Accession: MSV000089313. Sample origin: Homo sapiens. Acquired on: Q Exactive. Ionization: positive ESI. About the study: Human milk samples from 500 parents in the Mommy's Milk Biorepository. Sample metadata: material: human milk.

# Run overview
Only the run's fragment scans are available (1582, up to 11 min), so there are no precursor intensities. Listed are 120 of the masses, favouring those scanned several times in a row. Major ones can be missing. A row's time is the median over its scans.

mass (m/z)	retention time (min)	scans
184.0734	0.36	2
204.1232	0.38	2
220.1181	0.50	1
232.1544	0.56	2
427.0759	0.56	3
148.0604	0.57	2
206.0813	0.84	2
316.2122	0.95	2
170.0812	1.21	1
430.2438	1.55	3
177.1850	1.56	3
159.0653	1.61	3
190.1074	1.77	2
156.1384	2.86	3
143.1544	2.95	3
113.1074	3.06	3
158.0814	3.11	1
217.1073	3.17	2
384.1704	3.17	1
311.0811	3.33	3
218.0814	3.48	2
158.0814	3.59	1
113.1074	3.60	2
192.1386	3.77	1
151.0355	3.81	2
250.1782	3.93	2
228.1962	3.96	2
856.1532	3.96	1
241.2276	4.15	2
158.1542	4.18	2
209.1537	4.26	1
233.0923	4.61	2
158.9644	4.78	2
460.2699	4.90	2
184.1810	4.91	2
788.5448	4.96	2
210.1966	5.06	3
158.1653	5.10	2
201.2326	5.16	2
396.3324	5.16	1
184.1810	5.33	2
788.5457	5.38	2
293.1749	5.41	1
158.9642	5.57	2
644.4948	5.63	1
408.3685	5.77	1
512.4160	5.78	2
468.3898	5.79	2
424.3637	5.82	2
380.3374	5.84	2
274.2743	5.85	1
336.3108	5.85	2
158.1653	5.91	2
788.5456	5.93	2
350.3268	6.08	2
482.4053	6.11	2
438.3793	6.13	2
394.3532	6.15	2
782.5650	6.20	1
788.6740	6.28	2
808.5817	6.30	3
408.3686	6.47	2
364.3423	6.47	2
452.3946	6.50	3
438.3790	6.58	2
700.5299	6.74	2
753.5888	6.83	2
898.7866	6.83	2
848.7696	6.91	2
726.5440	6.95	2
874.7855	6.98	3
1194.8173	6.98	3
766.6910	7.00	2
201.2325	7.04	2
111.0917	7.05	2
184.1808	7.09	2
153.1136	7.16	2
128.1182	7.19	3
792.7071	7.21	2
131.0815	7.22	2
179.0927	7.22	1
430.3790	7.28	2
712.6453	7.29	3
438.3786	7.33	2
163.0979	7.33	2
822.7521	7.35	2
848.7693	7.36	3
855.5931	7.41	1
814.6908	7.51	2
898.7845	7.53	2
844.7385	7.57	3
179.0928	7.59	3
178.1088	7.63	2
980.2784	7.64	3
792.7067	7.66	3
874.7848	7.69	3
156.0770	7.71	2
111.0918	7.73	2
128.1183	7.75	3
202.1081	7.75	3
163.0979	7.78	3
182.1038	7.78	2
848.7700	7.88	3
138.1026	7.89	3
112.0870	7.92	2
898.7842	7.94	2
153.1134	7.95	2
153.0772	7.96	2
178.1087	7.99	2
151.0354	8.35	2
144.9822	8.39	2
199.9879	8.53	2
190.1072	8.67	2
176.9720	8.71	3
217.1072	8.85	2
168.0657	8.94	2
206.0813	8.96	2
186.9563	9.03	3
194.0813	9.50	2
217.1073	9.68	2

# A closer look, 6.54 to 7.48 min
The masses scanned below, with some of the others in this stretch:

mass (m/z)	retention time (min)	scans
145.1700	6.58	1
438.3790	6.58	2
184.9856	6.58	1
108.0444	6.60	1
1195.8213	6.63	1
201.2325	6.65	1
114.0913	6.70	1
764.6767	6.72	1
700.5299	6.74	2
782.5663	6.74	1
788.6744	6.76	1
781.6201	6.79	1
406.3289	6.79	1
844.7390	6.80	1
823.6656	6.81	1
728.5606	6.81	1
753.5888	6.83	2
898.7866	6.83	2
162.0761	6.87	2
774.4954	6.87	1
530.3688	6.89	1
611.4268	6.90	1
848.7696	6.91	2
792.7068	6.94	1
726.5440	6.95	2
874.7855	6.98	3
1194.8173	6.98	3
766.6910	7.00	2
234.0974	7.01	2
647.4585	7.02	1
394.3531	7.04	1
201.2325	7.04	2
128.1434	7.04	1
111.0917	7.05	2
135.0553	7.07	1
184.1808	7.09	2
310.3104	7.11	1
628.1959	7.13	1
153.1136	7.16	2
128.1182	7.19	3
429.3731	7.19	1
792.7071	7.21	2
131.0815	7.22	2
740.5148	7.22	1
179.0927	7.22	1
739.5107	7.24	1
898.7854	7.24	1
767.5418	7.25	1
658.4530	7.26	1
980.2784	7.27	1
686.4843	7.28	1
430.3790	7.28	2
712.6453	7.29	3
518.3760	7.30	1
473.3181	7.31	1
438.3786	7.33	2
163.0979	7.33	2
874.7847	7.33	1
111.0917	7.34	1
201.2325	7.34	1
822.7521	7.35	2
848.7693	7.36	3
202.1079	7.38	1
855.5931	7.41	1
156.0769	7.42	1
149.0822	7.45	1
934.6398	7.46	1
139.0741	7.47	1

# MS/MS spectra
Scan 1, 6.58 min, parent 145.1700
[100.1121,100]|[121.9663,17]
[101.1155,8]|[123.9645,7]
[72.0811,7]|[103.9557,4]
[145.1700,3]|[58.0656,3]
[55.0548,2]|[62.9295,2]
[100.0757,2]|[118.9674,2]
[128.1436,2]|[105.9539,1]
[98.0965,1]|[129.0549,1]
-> Likely formula C8H20N2 ([M+H]+, ion C8H21N2+). (p = 0.92).
Structure candidates for C8H20N2 [M+H]+, most likely first: 0.32 N,N'-diethylbutane-1,4-diamine, CCNCCCCNCC; 0.68 other
Fragment ions: 145.1700 precursor; 100.1121 C6H14N+; 72.0811 C4H10N+

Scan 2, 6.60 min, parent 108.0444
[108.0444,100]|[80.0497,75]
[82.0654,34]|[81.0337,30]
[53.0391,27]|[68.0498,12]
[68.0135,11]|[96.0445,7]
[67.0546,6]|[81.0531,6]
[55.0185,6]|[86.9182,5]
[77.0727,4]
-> The ion is C6H6NO+. (p = 0.99).
Structure candidates, most likely first: 0.09 3-amino-4-hydroxycyclohexa-2,5-dien-1-one, NC1=CC(=O)C=CC1O as [M+H-H2O]+; 0.05 Pyridine-3-carbaldehyde, O=Cc1cccnc1 as [M+H]+; 0.86 other
Fragment ions: 108.0444 precursor; 81.0337 C5H5O+; 80.0497 C5H6N+; 68.0135 C3H2NO+; 55.0185 C3H3O+; 53.0391 C4H5+

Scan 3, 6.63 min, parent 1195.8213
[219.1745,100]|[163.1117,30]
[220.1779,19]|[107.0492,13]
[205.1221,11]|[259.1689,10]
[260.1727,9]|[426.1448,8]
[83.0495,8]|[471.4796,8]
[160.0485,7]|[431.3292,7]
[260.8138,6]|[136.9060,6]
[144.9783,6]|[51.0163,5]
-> Ion formula probably C73H112NO12+. What was isolated is the M+1 isotope of that ion. (p = 0.66)

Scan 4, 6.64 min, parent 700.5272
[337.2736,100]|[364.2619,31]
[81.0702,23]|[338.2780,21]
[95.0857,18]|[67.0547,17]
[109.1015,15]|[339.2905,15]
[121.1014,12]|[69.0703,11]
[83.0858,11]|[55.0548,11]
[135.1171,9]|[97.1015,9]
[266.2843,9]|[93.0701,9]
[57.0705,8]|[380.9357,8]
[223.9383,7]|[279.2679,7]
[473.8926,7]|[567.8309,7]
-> The ion is C39H75NO7P+. (p = 1.00). Likely class: Glycerophospholipids.
Fragment ions: 364.2619 C18H39NO4P+; 339.2905 C21H39O3+; 337.2736 C21H37O3+; 279.2679 C19H35O+; 266.2843 C18H36N+; 135.1171 C10H15+; 121.1014 C9H13+; 109.1015 C8H13+; 97.1015 C7H13+; 95.0857 C7H11+; 93.0701 C7H9+; 83.0858 C6H11+; 81.0702 C6H9+; 69.0703 C5H9+; 67.0547 C5H7+; 57.0705 C4H9+; 55.0548 C4H7+

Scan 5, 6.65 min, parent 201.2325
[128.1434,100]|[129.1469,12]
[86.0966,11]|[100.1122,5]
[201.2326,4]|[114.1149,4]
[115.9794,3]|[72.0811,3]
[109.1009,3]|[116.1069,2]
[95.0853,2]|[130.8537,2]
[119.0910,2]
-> Likely formula C12H28N2 ([M+H]+, ion C12H29N2+). (p = 0.82).
Structure candidates for C12H28N2 [M+H]+, most likely first: 0.23 N,N,N',N'-tetraethylbutane-1,4-diamine, CCN(CC)CCCCN(CC)CC; 0.77 other
Fragment ions: 201.2326 precursor; 128.1434 C8H18N+; 100.1122 C6H14N+; 86.0966 C5H12N+

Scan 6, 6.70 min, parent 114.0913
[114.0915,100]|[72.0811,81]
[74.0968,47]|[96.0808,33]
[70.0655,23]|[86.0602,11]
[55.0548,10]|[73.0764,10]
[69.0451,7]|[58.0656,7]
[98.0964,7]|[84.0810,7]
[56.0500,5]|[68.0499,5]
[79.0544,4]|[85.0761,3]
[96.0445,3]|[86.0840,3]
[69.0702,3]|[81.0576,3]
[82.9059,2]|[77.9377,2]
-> The ion is C6H12NO+. (p = 1.00).
Fragment ions: 114.0915 precursor; 96.0808 C6H10N+; 86.0602 C4H8NO+; 84.0810 C5H10N+; 79.0544 C6H7+; 72.0811 C4H10N+; 70.0655 C4H8N+; 68.0499 C4H6N+; 58.0656 C3H8N+; 56.0500 C3H6N+; 55.0548 C4H7+

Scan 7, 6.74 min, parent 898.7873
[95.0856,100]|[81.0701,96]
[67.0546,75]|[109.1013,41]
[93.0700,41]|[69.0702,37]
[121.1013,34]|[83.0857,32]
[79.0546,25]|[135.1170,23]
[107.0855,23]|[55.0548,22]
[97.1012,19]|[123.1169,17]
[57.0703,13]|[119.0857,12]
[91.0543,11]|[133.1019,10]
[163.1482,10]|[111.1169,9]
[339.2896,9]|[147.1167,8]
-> Likely formula C57H100O6 ([M+NH4]+, ion C57H104NO6+). (p = 0.91). Likely class: Glycerolipids.
Fragment ions: 339.2896 C21H39O3+; 163.1482 C12H19+; 147.1167 C11H15+; 135.1170 C10H15+; 133.1019 C10H13+; 123.1169 C9H15+; 121.1013 C9H13+; 119.0857 C9H11+; 111.1169 C8H15+; 109.1013 C8H13+; 107.0855 C8H11+; 97.1012 C7H13+; 95.0856 C7H11+; 93.0700 C7H9+; 91.0543 C7H7+; 83.0857 C6H11+; 81.0701 C6H9+; 79.0546 C6H7+; 69.0702 C5H9+; 67.0546 C5H7+; 57.0703 C4H9+; 55.0548 C4H7+

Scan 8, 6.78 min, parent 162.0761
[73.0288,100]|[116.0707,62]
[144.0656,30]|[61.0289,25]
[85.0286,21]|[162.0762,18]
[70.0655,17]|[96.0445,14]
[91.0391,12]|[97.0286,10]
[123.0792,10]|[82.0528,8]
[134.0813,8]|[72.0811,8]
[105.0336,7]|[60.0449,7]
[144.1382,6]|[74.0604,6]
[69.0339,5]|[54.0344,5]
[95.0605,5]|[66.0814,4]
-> The ion is C6H12NO4+. (p = 1.00).
Fragment ions: 162.0762 precursor; 144.0656 C6H10NO3+; 134.0813 C5H12NO3+; 116.0707 C5H10NO2+; 97.0286 C5H5O2+; 96.0445 C5H6NO+; 91.0391 C3H7O3+; 85.0286 C4H5O2+; 74.0604 C3H8NO+; 73.0288 C3H5O2+; 72.0811 C4H10N+; 70.0655 C4H8N+; 69.0339 C4H5O+; 61.0289 C2H5O2+; 60.0449 C2H6NO+; 54.0344 C3H4N+

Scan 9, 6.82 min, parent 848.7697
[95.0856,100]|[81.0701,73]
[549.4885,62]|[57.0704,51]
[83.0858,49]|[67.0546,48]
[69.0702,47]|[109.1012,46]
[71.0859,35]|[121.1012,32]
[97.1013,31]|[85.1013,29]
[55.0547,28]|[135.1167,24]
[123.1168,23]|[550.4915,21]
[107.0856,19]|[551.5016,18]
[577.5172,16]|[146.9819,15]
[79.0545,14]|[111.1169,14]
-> The ion is C53H102NO6+. (p = 0.91). Likely class: Glycerolipids.
Fragment ions: 549.4885 C35H65O4+; 135.1167 C10H15+; 123.1168 C9H15+; 121.1012 C9H13+; 111.1169 C8H15+; 109.1012 C8H13+; 107.0856 C8H11+; 97.1013 C7H13+; 95.0856 C7H11+; 85.1013 C6H13+; 83.0858 C6H11+; 81.0701 C6H9+; 79.0545 C6H7+; 71.0859 C5H11+; 69.0702 C5H9+; 67.0546 C5H7+; 57.0704 C4H9+; 55.0547 C4H7+

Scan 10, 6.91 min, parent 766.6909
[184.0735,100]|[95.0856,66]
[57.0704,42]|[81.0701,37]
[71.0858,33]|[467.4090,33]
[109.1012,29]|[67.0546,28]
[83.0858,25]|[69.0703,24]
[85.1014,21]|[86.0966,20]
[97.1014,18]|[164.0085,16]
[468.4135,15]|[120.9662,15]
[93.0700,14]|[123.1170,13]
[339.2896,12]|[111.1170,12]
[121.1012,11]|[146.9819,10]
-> Formula only (level 4): ion C47H92NO6+; adduct uncertain.
Fragment ions: 467.4090 C29H55O4+; 339.2896 C21H39O3+; 123.1170 C9H15+; 121.1012 C9H13+; 111.1170 C8H15+; 109.1012 C8H13+; 97.1014 C7H13+; 95.0856 C7H11+; 93.0700 C7H9+; 86.0966 C5H12N+; 85.1014 C6H13+; 83.0858 C6H11+; 81.0701 C6H9+; 71.0858 C5H11+; 69.0703 C5H9+; 67.0546 C5H7+; 57.0704 C4H9+

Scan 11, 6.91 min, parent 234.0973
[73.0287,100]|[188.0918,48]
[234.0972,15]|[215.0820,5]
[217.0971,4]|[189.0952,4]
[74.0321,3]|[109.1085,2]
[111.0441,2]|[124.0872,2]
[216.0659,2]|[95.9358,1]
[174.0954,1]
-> The ion is C9H16NO6+. (p = 0.99).
Structure candidates for C9H15NO6 [M+H]+, most likely first: 0.42 2-[bis(2-formyloxyethyl)amino]ethyl formate, O=COCCN(CCOC=O)CCOC=O; 0.05 3-[bis(2-formyloxyethyl)amino]propanoic acid, O=COCCN(CCOC=O)CCC(=O)O; 0.04 3-[bis(2-carboxyethyl)amino]propanoic acid, O=C(O)CCN(CCC(=O)O)CCC(=O)O; 0.49 other
Fragment ions: 234.0972 precursor; 188.0918 C8H14NO4+; 73.0287 C3H5O2+

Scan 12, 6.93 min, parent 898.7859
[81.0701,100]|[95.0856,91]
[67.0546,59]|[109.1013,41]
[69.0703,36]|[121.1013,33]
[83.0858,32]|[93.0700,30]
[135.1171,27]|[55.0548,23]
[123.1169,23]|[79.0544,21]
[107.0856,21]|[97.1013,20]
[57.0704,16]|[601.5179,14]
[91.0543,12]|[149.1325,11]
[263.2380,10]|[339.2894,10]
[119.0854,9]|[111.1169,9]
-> Likely formula C57H100O6 ([M+NH4]+, ion C57H104NO6+). (p = 0.91). Likely class: Glycerolipids.
Fragment ions: 601.5179 C39H69O4+; 339.2894 C21H39O3+; 263.2380 C18H31O+; 149.1325 C11H17+; 135.1171 C10H15+; 123.1169 C9H15+; 121.1013 C9H13+; 119.0854 C9H11+; 111.1169 C8H15+; 109.1013 C8H13+; 107.0856 C8H11+; 97.1013 C7H13+; 95.0856 C7H11+; 93.0700 C7H9+; 91.0543 C7H7+; 83.0858 C6H11+; 81.0701 C6H9+; 79.0544 C6H7+; 69.0703 C5H9+; 67.0546 C5H7+; 57.0704 C4H9+; 55.0548 C4H7+

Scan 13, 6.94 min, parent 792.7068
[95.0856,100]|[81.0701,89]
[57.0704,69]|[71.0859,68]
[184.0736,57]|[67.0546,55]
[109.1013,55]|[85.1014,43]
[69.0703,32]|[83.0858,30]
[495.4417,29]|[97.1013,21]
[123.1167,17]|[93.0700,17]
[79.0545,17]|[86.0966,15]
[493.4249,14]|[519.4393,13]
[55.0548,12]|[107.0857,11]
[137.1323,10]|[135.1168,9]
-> Precursor ion composition C49H94NO6+; no structure assigned.
Fragment ions: 495.4417 C31H59O4+; 493.4249 C31H57O4+; 137.1323 C10H17+; 135.1168 C10H15+; 123.1167 C9H15+; 109.1013 C8H13+; 107.0857 C8H11+; 97.1013 C7H13+; 95.0856 C7H11+; 93.0700 C7H9+; 86.0966 C5H12N+; 85.1014 C6H13+; 83.0858 C6H11+; 81.0701 C6H9+; 79.0545 C6H7+; 71.0859 C5H11+; 69.0703 C5H9+; 67.0546 C5H7+; 57.0704 C4H9+; 55.0548 C4H7+

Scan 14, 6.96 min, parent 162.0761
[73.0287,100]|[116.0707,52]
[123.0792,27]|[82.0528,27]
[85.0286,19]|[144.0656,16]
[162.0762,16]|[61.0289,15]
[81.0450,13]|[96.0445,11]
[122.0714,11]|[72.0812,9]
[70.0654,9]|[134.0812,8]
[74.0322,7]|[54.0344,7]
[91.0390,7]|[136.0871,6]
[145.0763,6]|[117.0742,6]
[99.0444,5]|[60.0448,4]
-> The ion is C6H12NO4+. (p = 1.00).
Fragment ions: 162.0762 precursor; 144.0656 C6H10NO3+; 134.0812 C5H12NO3+; 116.0707 C5H10NO2+; 99.0444 C5H7O2+; 96.0445 C5H6NO+; 91.0390 C3H7O3+; 85.0286 C4H5O2+; 73.0287 C3H5O2+; 72.0812 C4H10N+; 70.0654 C4H8N+; 61.0289 C2H5O2+; 60.0448 C2H6NO+; 54.0344 C3H4N+

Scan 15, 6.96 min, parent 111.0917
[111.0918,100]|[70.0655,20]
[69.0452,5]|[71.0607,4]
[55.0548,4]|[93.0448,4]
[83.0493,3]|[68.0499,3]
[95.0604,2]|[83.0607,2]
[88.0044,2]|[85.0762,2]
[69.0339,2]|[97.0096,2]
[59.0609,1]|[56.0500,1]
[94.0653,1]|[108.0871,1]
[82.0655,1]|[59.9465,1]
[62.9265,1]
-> The ion is C6H11N2+. (p = 1.00).
Fragment ions: 111.0918 precursor; 95.0604 C5H7N2+; 94.0653 C6H8N+; 85.0762 C4H9N2+; 83.0607 C4H7N2+; 82.0655 C5H8N+; 71.0607 C3H7N2+; 70.0655 C4H8N+; 69.0452 C3H5N2+; 68.0499 C4H6N+; 59.0609 C2H7N2+; 56.0500 C3H6N+; 55.0548 C4H7+

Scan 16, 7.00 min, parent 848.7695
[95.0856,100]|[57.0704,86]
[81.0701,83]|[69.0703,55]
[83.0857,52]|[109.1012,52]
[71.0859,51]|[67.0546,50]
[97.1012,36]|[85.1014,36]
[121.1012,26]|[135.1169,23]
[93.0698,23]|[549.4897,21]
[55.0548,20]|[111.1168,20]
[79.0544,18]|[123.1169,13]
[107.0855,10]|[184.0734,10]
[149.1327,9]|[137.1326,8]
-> Ion formula probably C53H102NO6+.
Fragment ions: 549.4897 C35H65O4+; 149.1327 C11H17+; 137.1326 C10H17+; 135.1169 C10H15+; 123.1169 C9H15+; 121.1012 C9H13+; 111.1168 C8H15+; 109.1012 C8H13+; 107.0855 C8H11+; 97.1012 C7H13+; 95.0856 C7H11+; 93.0698 C7H9+; 85.1014 C6H13+; 83.0857 C6H11+; 81.0701 C6H9+; 79.0544 C6H7+; 71.0859 C5H11+; 69.0703 C5H9+; 67.0546 C5H7+; 57.0704 C4H9+; 55.0548 C4H7+

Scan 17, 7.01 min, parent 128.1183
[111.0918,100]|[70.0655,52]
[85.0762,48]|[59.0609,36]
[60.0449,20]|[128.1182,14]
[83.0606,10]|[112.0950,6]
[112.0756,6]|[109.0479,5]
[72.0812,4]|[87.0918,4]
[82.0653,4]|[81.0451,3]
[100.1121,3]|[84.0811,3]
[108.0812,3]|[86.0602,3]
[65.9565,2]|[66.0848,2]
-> The ion is C6H14N3+. (p = 1.00).
Structure candidates for C6H13N3 [M+H]+, most likely first: 0.10 2-(2-methyl-4,5-dihydroimidazol-1-yl)ethanamine, CC1=NCCN1CCN; 0.90 other
Fragment ions: 128.1182 precursor; 111.0918 C6H11N2+; 85.0762 C4H9N2+; 83.0606 C4H7N2+; 72.0812 C4H10N+; 70.0655 C4H8N+; 59.0609 C2H7N2+

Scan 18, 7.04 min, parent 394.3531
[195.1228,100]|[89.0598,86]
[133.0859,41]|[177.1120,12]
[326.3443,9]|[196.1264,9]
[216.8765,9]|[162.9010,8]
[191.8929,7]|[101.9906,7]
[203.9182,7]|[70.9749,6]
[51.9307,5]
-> Likely formula C21H44O5 ([M+NH4]+, ion C21H48NO5+). (p = 0.96). Likely class: Organooxygen compounds.
Structure candidates for C21H44O5 [M+NH4]+, most likely first: 0.13 2-[2-[2-(2-tridecoxyethoxy)ethoxy]ethoxy]ethanol, CCCCCCCCCCCCCOCCOCCOCCOCCO; 0.06 2-[2-[2-(2-tridecan-7-yloxyethoxy)ethoxy]ethoxy]ethanol, CCCCCCC(CCCCCC)OCCOCCOCCOCCO; 0.04 CCCCCCCCCCCC(C)OCCOCCOCCOCCO (in silico); 0.77 other
Fragment ions: 195.1228 C8H19O5+

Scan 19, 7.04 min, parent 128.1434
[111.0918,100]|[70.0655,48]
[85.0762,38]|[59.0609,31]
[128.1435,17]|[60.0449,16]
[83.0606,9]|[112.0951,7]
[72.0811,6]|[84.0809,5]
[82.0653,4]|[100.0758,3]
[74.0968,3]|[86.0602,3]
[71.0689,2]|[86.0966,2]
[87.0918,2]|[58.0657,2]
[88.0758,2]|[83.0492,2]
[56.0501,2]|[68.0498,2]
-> Likely formula C8H17N ([M+H]+, ion C8H18N+). Much of the strong signal is not assigned to this ion.

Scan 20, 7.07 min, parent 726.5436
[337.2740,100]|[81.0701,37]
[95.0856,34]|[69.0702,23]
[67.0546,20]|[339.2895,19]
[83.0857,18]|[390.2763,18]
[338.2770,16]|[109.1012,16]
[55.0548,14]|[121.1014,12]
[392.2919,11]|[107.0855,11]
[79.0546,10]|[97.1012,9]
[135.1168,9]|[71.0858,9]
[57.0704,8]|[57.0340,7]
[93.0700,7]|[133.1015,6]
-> The ion is C41H77NO7P+. (p = 1.00). Likely class: Glycerophospholipids.
Fragment ions: 392.2919 C20H43NO4P+; 390.2763 C20H41NO4P+; 339.2895 C21H39O3+; 337.2740 C21H37O3+; 135.1168 C10H15+; 133.1015 C10H13+; 121.1014 C9H13+; 109.1012 C8H13+; 107.0855 C8H11+; 97.1012 C7H13+; 95.0856 C7H11+; 93.0700 C7H9+; 83.0857 C6H11+; 81.0701 C6H9+; 79.0546 C6H7+; 71.0858 C5H11+; 69.0702 C5H9+; 67.0546 C5H7+; 57.0704 C4H9+; 57.0340 C3H5O+; 55.0548 C4H7+

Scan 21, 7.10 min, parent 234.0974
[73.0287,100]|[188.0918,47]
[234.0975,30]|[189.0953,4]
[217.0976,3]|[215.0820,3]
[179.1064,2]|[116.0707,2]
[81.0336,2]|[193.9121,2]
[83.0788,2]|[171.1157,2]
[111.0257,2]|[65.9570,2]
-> The ion is C9H16NO6+. (p = 0.99).
Structure candidates for C9H15NO6 [M+H]+, most likely first: 0.42 2-[bis(2-formyloxyethyl)amino]ethyl formate, O=COCCN(CCOC=O)CCOC=O; 0.05 3-[bis(2-formyloxyethyl)amino]propanoic acid, O=COCCN(CCOC=O)CCC(=O)O; 0.04 3-[bis(2-carboxyethyl)amino]propanoic acid, O=C(O)CCN(CCC(=O)O)CCC(=O)O; 0.49 other
Fragment ions: 234.0975 precursor; 188.0918 C8H14NO4+; 73.0287 C3H5O2+

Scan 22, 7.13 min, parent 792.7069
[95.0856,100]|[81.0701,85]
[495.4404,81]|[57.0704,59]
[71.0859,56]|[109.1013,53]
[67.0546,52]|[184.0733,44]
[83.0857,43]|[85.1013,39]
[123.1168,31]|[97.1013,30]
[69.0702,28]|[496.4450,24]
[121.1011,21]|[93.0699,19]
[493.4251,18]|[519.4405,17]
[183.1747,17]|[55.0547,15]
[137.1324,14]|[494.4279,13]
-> [M+NH4]+ of TG 46:2, C49H90O6 (rule-based lipid annotation). Only the total of carbons and double bonds is known.
Fragment ions: 519.4405 C33H59O4+; 495.4404 C31H59O4+; 493.4251 C31H57O4+; 183.1747 C12H23O+; 137.1324 C10H17+; 123.1168 C9H15+; 121.1011 C9H13+; 109.1013 C8H13+; 97.1013 C7H13+; 95.0856 C7H11+; 93.0699 C7H9+; 85.1013 C6H13+; 83.0857 C6H11+; 81.0701 C6H9+; 71.0859 C5H11+; 69.0702 C5H9+; 67.0546 C5H7+; 57.0704 C4H9+; 55.0547 C4H7+

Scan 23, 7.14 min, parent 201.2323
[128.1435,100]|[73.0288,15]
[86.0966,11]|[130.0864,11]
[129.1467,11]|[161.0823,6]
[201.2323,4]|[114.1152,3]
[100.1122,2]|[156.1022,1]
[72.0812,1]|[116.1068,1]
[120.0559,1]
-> Likely formula C12H28N2 ([M+H]+, ion C12H29N2+). (p = 0.95). Likely class: Organonitrogen compounds.
Structure candidates for C12H28N2 [M+H]+, most likely first: 0.41 N,N,N',N'-tetraethylbutane-1,4-diamine, CCN(CC)CCCCN(CC)CC; 0.59 other
Fragment ions: 201.2323 precursor; 128.1435 C8H18N+; 86.0966 C5H12N+

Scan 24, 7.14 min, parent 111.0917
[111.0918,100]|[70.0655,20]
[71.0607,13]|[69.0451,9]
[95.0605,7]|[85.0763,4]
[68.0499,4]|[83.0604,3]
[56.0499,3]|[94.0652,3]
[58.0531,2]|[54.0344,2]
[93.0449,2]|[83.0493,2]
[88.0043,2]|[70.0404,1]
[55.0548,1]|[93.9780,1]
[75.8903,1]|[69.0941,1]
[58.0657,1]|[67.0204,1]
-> The ion is C6H11N2+. (p = 1.00).
Fragment ions: 111.0918 precursor; 95.0605 C5H7N2+; 94.0652 C6H8N+; 85.0763 C4H9N2+; 83.0604 C4H7N2+; 71.0607 C3H7N2+; 70.0655 C4H8N+; 69.0451 C3H5N2+; 68.0499 C4H6N+; 58.0657 C3H8N+; 56.0499 C3H6N+; 55.0548 C4H7+; 54.0344 C3H4N+

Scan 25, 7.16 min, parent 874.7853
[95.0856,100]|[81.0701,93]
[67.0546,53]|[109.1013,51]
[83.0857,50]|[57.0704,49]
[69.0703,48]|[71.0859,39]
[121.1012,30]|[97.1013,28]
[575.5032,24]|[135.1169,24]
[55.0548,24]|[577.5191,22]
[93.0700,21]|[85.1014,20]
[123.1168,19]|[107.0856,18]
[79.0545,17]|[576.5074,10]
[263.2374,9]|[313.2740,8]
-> Level 3: TG 52:3 | C55H100O6 | [M+NH4]+.
Fragment ions: 577.5191 C37H69O4+; 575.5032 C37H67O4+; 313.2740 C19H37O3+; 263.2374 C18H31O+; 135.1169 C10H15+; 123.1168 C9H15+; 121.1012 C9H13+; 109.1013 C8H13+; 107.0856 C8H11+; 97.1013 C7H13+; 95.0856 C7H11+; 93.0700 C7H9+; 85.1014 C6H13+; 83.0857 C6H11+; 81.0701 C6H9+; 79.0545 C6H7+; 71.0859 C5H11+; 69.0703 C5H9+; 67.0546 C5H7+; 57.0704 C4H9+; 55.0548 C4H7+

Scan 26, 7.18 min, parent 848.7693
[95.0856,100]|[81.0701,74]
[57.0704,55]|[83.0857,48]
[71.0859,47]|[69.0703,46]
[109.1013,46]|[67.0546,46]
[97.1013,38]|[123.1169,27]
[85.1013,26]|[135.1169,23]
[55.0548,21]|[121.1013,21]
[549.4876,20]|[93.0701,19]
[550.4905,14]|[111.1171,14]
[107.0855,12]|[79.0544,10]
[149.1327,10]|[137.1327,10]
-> triacylglycerol; TG 50:2; C53H98O6; [M+NH4]+.
Fragment ions: 549.4876 C35H65O4+; 149.1327 C11H17+; 137.1327 C10H17+; 135.1169 C10H15+; 123.1169 C9H15+; 121.1013 C9H13+; 111.1171 C8H15+; 109.1013 C8H13+; 107.0855 C8H11+; 97.1013 C7H13+; 95.0856 C7H11+; 93.0701 C7H9+; 85.1013 C6H13+; 83.0857 C6H11+; 81.0701 C6H9+; 79.0544 C6H7+; 71.0859 C5H11+; 69.0703 C5H9+; 67.0546 C5H7+; 57.0704 C4H9+; 55.0548 C4H7+

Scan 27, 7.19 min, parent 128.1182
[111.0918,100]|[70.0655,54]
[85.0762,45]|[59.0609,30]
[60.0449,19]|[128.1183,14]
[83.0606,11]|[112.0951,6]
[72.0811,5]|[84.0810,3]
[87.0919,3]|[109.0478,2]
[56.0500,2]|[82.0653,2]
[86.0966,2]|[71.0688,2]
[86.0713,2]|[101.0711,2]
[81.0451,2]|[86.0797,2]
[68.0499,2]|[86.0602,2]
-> The ion is C6H14N3+. (p = 1.00).
Structure candidates for C6H13N3 [M+H]+, most likely first: 0.10 2-(2-methyl-4,5-dihydroimidazol-1-yl)ethanamine, CC1=NCCN1CCN; 0.90 other
Fragment ions: 128.1183 precursor; 111.0918 C6H11N2+; 85.0762 C4H9N2+; 83.0606 C4H7N2+; 72.0811 C4H10N+; 70.0655 C4H8N+; 59.0609 C2H7N2+

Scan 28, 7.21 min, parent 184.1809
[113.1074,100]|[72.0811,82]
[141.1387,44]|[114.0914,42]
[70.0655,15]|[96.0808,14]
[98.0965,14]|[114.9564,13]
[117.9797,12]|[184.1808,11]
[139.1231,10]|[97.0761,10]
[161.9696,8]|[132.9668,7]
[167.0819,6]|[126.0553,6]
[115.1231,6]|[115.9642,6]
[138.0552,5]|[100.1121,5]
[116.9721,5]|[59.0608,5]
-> The ion is C10H22N3+. (p = 0.94).
Fragment ions: 184.1808 precursor; 141.1387 C8H17N2+; 139.1231 C8H15N2+; 115.1231 C6H15N2+; 113.1074 C6H13N2+; 100.1121 C6H14N+; 98.0965 C6H12N+; 97.0761 C5H9N2+; 96.0808 C6H10N+; 72.0811 C4H10N+; 70.0655 C4H8N+; 59.0608 C2H7N2+

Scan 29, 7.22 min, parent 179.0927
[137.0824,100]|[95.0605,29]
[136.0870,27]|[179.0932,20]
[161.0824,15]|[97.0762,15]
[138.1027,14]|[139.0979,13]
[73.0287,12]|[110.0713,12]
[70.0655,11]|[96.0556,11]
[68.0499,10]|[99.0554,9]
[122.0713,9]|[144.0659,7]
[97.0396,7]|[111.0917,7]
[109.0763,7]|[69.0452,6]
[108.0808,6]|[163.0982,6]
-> The ion is C8H11N4O+. (p = 1.00).
Fragment ions: 179.0932 precursor; 161.0824 C8H9N4+; 137.0824 C6H9N4+; 136.0870 C7H10N3+; 122.0713 C6H8N3+; 111.0917 C6H11N2+; 110.0713 C5H8N3+; 109.0763 C6H9N2+; 108.0808 C7H10N+; 99.0554 C4H7N2O+; 97.0762 C5H9N2+; 97.0396 C4H5N2O+; 96.0556 C4H6N3+; 95.0605 C5H7N2+; 70.0655 C4H8N+; 69.0452 C3H5N2+; 68.0499 C4H6N+

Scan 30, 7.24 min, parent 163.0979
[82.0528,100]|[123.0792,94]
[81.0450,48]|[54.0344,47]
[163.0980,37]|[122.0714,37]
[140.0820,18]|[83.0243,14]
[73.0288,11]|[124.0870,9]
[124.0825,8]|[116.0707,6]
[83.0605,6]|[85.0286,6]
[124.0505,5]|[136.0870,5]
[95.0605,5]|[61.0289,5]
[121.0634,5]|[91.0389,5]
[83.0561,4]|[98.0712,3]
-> The ion is C8H11N4+. (p = 1.00).
Fragment ions: 163.0980 precursor; 136.0870 C7H10N3+; 124.0870 C6H10N3+; 123.0792 C6H9N3+•; 122.0714 C6H8N3+; 95.0605 C5H7N2+; 83.0605 C4H7N2+; 81.0450 C4H5N2+; 54.0344 C3H4N+

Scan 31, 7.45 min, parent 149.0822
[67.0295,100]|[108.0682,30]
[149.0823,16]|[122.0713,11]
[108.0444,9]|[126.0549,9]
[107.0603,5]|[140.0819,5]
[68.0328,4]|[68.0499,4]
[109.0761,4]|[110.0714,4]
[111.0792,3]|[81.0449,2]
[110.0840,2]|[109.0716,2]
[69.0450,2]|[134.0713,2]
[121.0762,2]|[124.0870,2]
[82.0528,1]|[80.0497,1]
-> Likely formula C7H8N4 ([M+H]+, ion C7H9N4+). (p = 0.86).
Structure candidates for C7H8N4 [M+H]+, most likely first: 0.14 (2,6-dimethylpyrimidin-4-yl)cyanamide, Cc1cc(NC#N)nc(C)n1; 0.10 5,7-dimethyl-[1,2,4]triazolo[1,5-a]pyrimidine, Cc1cc(C)n2ncnc2n1; 0.05 5,7-dimethyl-[1,2,4]triazolo[4,3-c]pyrimidine, Cc1cc2nncn2c(C)n1; 0.03 5,7-Dimethyl-[1,2,4]triazolo[4,3-a]pyrimidine, Cc1cc(C)n2cnnc2n1; 0.68 other
Fragment ions: 149.0823 precursor; 122.0713 C6H8N3+; 108.0682 C6H8N2+•; 107.0603 C6H7N2+; 68.0499 C4H6N+; 67.0295 C3H3N2+

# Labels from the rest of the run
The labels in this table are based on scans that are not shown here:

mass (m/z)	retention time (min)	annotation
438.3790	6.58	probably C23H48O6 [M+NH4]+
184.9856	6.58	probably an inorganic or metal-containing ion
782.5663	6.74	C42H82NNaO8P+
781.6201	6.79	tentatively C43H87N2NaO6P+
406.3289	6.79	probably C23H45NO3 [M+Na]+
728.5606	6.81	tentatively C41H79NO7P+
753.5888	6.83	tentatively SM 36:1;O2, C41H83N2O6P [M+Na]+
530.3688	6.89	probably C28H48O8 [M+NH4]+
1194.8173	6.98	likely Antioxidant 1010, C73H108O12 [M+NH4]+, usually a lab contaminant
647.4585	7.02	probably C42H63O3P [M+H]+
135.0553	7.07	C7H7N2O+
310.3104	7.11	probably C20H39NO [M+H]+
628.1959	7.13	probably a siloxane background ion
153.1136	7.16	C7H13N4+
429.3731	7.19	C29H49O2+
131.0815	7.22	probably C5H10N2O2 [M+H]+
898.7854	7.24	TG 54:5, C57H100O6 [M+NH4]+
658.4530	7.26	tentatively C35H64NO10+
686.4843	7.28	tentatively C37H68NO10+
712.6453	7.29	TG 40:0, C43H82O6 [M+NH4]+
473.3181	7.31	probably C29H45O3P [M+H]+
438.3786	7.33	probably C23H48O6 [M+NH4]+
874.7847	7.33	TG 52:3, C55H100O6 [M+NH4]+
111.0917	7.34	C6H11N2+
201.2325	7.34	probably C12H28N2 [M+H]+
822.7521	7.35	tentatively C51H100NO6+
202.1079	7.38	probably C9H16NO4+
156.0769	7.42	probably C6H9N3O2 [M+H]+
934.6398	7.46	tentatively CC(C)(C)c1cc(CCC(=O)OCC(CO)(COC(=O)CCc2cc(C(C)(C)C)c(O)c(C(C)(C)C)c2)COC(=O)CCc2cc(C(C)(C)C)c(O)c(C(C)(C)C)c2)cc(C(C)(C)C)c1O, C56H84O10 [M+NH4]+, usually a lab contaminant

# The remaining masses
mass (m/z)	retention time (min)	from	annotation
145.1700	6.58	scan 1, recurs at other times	probably C8H20N2 [M+H]+ (perhaps background, or a peak's tail)
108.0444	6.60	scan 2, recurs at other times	C6H6NO+ (perhaps background, or a peak's tail)
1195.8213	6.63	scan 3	perhaps an isotope peak of C73H112NO12+
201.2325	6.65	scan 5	probably C12H28N2 [M+H]+
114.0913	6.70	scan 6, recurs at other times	C6H12NO+ (perhaps background, or a peak's tail)
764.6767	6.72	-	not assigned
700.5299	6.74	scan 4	C39H75NO7P+
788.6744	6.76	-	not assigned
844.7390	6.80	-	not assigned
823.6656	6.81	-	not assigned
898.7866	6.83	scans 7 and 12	probably C57H100O6 [M+NH4]+
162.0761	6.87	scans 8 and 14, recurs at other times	C6H12NO4+ (perhaps background, or a peak's tail)
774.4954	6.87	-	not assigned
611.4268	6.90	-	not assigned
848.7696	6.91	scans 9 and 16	C53H102NO6+
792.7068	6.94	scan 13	C49H94NO6+
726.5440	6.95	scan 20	C41H77NO7P+
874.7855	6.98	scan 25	TG 52:3, C55H100O6 [M+NH4]+
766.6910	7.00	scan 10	C47H92NO6+
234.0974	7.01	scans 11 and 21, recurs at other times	C9H16NO6+ (perhaps background, or a peak's tail)
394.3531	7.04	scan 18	probably C21H44O5 [M+NH4]+
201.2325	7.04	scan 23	probably C12H28N2 [M+H]+
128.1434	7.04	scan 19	probably C8H17N [M+H]+ (the spectrum may be mixed)
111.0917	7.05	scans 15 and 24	C6H11N2+
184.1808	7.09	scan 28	C10H22N3+
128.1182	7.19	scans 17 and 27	C6H14N3+
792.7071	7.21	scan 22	TG 46:2, C49H90O6 [M+NH4]+
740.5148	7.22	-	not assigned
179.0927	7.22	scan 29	C8H11N4O+
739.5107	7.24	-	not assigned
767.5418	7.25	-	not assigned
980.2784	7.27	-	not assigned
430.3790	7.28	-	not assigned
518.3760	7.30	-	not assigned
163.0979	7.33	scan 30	C8H11N4+
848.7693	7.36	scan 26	TG 50:2, C53H98O6 [M+NH4]+
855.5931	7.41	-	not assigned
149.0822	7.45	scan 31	probably C7H8N4 [M+H]+
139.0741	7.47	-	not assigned